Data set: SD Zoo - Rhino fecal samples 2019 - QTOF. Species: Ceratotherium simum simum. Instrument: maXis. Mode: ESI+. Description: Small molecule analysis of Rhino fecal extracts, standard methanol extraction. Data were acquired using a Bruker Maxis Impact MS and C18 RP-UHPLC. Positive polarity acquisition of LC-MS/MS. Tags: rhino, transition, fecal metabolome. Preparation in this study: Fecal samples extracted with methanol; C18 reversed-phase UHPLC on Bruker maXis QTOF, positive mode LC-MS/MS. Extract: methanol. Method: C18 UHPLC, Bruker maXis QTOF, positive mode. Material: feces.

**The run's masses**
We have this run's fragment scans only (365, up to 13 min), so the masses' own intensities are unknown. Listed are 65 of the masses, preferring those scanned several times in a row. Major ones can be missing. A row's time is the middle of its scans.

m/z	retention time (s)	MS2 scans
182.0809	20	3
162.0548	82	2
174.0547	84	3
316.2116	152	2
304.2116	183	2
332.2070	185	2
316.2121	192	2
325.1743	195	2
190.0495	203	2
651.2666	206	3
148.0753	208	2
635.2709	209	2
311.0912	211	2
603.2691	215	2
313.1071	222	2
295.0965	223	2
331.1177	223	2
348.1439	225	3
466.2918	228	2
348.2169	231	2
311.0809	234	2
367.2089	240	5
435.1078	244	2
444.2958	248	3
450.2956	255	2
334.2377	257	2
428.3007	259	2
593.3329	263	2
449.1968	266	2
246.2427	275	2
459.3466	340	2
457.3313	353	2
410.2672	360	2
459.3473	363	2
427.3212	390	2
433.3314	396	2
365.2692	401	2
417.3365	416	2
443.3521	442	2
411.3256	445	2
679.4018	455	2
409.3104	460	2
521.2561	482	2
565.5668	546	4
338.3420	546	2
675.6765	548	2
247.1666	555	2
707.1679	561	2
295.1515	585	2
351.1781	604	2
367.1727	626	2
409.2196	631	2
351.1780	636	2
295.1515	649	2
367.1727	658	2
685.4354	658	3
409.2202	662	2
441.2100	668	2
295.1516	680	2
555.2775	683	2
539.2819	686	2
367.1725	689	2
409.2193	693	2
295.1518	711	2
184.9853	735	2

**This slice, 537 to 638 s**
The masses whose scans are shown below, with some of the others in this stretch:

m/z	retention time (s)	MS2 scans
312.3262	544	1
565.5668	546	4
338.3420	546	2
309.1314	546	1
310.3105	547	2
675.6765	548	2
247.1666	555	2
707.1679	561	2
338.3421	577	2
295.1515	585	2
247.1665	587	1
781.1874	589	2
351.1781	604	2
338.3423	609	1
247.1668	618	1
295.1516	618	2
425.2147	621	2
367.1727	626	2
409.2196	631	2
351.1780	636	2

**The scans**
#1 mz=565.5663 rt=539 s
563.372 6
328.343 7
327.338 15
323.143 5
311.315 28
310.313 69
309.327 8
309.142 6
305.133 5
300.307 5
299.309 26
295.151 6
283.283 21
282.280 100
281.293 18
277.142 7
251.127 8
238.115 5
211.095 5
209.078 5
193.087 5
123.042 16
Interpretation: Best ion formula, uncertain: C36H73N2O2+. This scan alone may not settle the call.

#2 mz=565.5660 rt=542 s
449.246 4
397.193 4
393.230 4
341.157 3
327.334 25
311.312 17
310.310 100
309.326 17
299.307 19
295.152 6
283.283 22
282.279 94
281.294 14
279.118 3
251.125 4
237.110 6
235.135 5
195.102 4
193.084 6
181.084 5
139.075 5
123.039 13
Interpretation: Likely N-[2-(hexadecanoylamino)ethyl]octadecanamide, CCCCCCCCCCCCCCCCCC(=O)NCCNC(=O)CCCCCCCCCCCCCCC or a close isomer (C36H72N2O2, [M+H]+).
Peak formulas, by exact mass: 139.075 = C8H11O2+; 281.294 = C18H37N2+; 282.279 = C18H36NO+; 309.326 = C20H41N2+; 310.310 = C20H40NO+; 327.334 = C20H43N2O+

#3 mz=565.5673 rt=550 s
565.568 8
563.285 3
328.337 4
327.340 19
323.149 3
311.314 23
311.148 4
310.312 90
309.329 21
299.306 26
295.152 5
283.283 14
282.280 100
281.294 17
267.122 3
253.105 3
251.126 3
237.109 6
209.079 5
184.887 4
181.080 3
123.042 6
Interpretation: Ion formula C36H73N2O2+; adduct and structure open. This scan alone may not settle the call.

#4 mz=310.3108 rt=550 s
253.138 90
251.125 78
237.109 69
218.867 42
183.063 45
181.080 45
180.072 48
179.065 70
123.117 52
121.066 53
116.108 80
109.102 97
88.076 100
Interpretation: Best ion formula, uncertain: C20H40NO+. This scan alone may not settle the call.

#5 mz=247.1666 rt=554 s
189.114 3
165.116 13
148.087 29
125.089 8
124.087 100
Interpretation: Best ion formula, uncertain: C12H19N6+.
Peak formulas, by exact mass: 124.087 = C6H10N3+ loss of C6H9N3; 148.087 = C8H10N3+ loss of C4H9N3

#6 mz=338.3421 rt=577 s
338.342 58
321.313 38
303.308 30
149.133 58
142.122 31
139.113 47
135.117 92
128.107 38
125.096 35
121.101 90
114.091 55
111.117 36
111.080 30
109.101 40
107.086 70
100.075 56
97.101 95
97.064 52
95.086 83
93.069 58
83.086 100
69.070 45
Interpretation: Ion C22H44NO+, likely [M+H]+ of C22H43NO; structure open. Class: Fatty Acyls.
Peak formulas, by exact mass: 69.070 = C5H9+; 83.086 = C6H11+; 93.069 = C7H9+; 95.086 = C7H11+; 97.064 = C6H9O+; 97.101 = C7H13+; 100.075 = C5H10NO+; 107.086 = C8H11+; 109.101 = C8H13+; 111.080 = C7H11O+; 111.117 = C8H15+; 114.091 = C6H12NO+; 121.101 = C9H13+; 125.096 = C8H13O+; 128.107 = C7H14NO+; 135.117 = C10H15+; 142.122 = C8H16NO+ loss of C14H28; 149.133 = C11H17+; 321.313 = C22H41O+ loss of NH3; 338.342 = C22H44NO+ (precursor)

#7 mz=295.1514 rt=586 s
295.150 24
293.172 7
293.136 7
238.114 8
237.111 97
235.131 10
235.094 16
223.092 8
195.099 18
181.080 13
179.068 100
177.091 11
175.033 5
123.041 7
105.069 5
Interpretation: Best ion formula, uncertain: C14H24NaO5+.
Peak formulas, by exact mass: 105.069 = C8H9+; 123.041 = C5H8NaO2+ loss of C9H16O3; 177.091 = C11H13O2+; 179.068 = C8H12NaO3+ loss of C6H12O2; 195.099 = C9H16NaO3+ loss of C5H8O2; 223.092 = C10H16NaO4+ loss of C4H8O; 235.094 = C11H16NaO4+ loss of C3H8O; 235.131 = C12H20NaO3+ loss of C2H4O2; 295.150 = C14H24NaO5+ (precursor)
Structure candidates for C14H24O5 [M+Na]+, most likely first: 16% 1,2-bis[(4S)-2,2-dimethyl-1,3-dioxolan-4-yl]but-3-en-2-ol, C=CC(O)(CC1COC(C)(C)O1)C1COC(C)(C)O1; 84% other

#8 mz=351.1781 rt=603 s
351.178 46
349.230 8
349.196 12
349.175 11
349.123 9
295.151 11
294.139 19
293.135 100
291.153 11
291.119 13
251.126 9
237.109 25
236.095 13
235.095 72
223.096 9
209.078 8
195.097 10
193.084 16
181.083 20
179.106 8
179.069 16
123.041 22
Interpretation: Ion C17H28NaO6+, likely [M+Na]+ of C17H28O6; structure open.
Peak formulas, by exact mass: 123.041 = C5H8NaO2+; 179.069 = C10H11O3+; 179.106 = C11H15O2+ loss of C6H13NaO4; 181.083 = C8H14NaO3+ loss of C9H14O3; 193.084 = C9H14NaO3+ loss of C8H14O3; 209.078 = C9H14NaO4+ loss of C8H14O2; 223.096 = C12H15O4+; 237.109 = C11H18NaO4+ loss of C6H10O2; 291.119 = C14H20NaO5+ loss of C3H8O; 293.135 = C14H22NaO5+ loss of C3H6O; 295.151 = C14H24NaO5+ loss of C3H4O; 351.178 = C17H28NaO6+ (precursor)

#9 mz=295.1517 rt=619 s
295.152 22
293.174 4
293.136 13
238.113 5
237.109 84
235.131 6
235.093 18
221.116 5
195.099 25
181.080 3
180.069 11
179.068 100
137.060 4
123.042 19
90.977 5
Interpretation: Best ion formula, uncertain: C14H24NaO5+.
Peak formulas, by exact mass: 123.042 = C5H8NaO2+ loss of C9H16O3; 137.060 = C8H9O2+; 179.068 = C8H12NaO3+ loss of C6H12O2; 195.099 = C9H16NaO3+ loss of C5H8O2; 221.116 = C13H17O3+; 235.093 = C11H16NaO4+ loss of C3H8O; 235.131 = C12H20NaO3+ loss of C2H4O2; 237.109 = C11H18NaO4+ loss of C3H6O; 295.152 = C14H24NaO5+ (precursor)
Structure candidates for C14H24O5 [M+Na]+, most likely first: 16% 1,2-bis[(4S)-2,2-dimethyl-1,3-dioxolan-4-yl]but-3-en-2-ol, C=CC(O)(CC1COC(C)(C)O1)C1COC(C)(C)O1; 84% other

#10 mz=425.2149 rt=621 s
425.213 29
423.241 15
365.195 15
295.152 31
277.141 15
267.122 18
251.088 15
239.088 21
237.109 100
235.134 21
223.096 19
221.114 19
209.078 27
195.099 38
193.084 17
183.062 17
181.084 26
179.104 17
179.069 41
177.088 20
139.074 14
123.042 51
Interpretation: Ion C20H34NaO8+, likely [M+Na]+ of C20H34O8; structure open.
Peak formulas, by exact mass: 123.042 = C5H8NaO2+; 139.074 = C8H11O2+; 177.088 = C9H14NaO2+; 179.104 = C9H16NaO2+; 181.084 = C8H14NaO3+; 183.062 = C7H12NaO4+; 193.084 = C9H14NaO3+; 195.099 = C9H16NaO3+; 209.078 = C9H14NaO4+; 221.114 = C11H18NaO3+; 223.096 = C12H15O4+; 237.109 = C11H18NaO4+ loss of C9H16O4; 239.088 = C10H16NaO5+ loss of C10H18O3; 251.088 = C11H16NaO5+ loss of C9H18O3; 267.122 = C14H19O5+; 277.141 = C14H22NaO4+ loss of C6H12O4; 365.195 = C20H29O6+; 425.213 = C20H34NaO8+ (precursor)

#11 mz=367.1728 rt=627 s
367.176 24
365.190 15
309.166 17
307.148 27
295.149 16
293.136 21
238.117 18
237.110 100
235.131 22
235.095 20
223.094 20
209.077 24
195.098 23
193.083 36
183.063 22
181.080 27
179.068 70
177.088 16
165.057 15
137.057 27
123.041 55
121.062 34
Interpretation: Ion C17H28NaO7+, likely [M+Na]+ of C17H28O7; structure open. This scan alone may not settle the call.
Peak formulas, by exact mass: 121.062 = C6H10NaO+; 123.041 = C5H8NaO2+; 137.057 = C6H10NaO2+; 177.088 = C9H14NaO2+ loss of C8H14O5; 179.068 = C8H12NaO3+ loss of C9H16O4; 193.083 = C9H14NaO3+ loss of C8H14O4; 195.098 = C9H16NaO3+ loss of C8H12O4; 209.077 = C9H14NaO4+ loss of C8H14O3; 223.094 = C10H16NaO4+ loss of C7H12O3; 235.095 = C11H16NaO4+ loss of C6H12O3; 235.131 = C14H19O3+; 237.110 = C11H18NaO4+ loss of C6H10O3; 293.136 = C14H22NaO5+ loss of C3H6O2; 309.166 = C15H26NaO5+ loss of C2H2O2; 367.176 = C17H28NaO7+ (precursor)

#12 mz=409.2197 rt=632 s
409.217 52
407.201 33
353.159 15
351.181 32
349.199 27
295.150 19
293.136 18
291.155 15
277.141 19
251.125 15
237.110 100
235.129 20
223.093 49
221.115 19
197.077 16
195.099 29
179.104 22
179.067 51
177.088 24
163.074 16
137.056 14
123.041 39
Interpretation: Best ion formula, uncertain: C20H34NaO7+. The call may need more than this one scan.
Peak formulas, by exact mass: 123.041 = C5H8NaO2+; 137.056 = C6H10NaO2+; 163.074 = C10H11O2+; 177.088 = C9H14NaO2+; 179.067 = C8H12NaO3+; 179.104 = C9H16NaO2+; 195.099 = C9H16NaO3+; 197.077 = C8H14NaO4+; 221.115 = C11H18NaO3+ loss of C9H16O4; 223.093 = C10H16NaO4+ loss of C10H18O3; 235.129 = C12H20NaO3+ loss of C8H14O4; 237.110 = C11H18NaO4+ loss of C9H16O3; 251.125 = C12H20NaO4+ loss of C8H14O3; 277.141 = C14H22NaO4+ loss of C6H12O3; 291.155 = C15H24NaO4+ loss of C5H10O3; 293.136 = C14H22NaO5+ loss of C6H12O2; 295.150 = C14H24NaO5+ loss of C6H10O2; 409.217 = C20H34NaO7+ (precursor)

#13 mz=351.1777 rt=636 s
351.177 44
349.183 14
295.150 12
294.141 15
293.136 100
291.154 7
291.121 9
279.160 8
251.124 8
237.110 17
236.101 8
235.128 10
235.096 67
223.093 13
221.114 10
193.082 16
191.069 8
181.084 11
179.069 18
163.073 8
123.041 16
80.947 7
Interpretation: Ion C17H28NaO6+, likely [M+Na]+ of C17H28O6; structure open.
Peak formulas, by exact mass: 123.041 = C5H8NaO2+; 163.073 = C8H12NaO2+ loss of C9H16O4; 181.084 = C8H14NaO3+ loss of C9H14O3; 191.069 = C11H11O3+; 193.082 = C9H14NaO3+ loss of C8H14O3; 221.114 = C11H18NaO3+ loss of C6H10O3; 223.093 = C10H16NaO4+ loss of C7H12O2; 237.110 = C11H18NaO4+ loss of C6H10O2; 251.124 = C12H20NaO4+ loss of C5H8O2; 279.160 = C16H23O4+; 291.121 = C14H20NaO5+ loss of C3H8O; 295.150 = C14H24NaO5+ loss of C3H4O; 351.177 = C17H28NaO6+ (precursor)

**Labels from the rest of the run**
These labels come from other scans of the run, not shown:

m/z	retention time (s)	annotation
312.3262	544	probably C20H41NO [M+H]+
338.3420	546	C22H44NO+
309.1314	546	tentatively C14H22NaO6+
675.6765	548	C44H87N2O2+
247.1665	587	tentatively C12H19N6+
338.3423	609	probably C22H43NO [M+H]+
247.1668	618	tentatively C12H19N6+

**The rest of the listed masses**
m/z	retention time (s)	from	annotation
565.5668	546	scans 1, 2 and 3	likely N-[2-(hexadecanoylamino)ethyl]octadecanamide or an isomer, C36H72N2O2 [M+H]+, usually a lab contaminant
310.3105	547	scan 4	tentatively C20H40NO+
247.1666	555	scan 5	tentatively C12H19N6+
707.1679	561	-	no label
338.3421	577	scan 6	probably C22H43NO [M+H]+
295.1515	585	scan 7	tentatively C14H24NaO5+
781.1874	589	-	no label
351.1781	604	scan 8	probably C17H28O6 [M+Na]+
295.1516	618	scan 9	tentatively C14H24NaO5+
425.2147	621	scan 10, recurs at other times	probably C20H34O8 [M+Na]+ (perhaps background, or a peak's tail)
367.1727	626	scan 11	probably C17H28O7 [M+Na]+
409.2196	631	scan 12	tentatively C20H34NaO7+
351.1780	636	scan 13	probably C17H28O6 [M+Na]+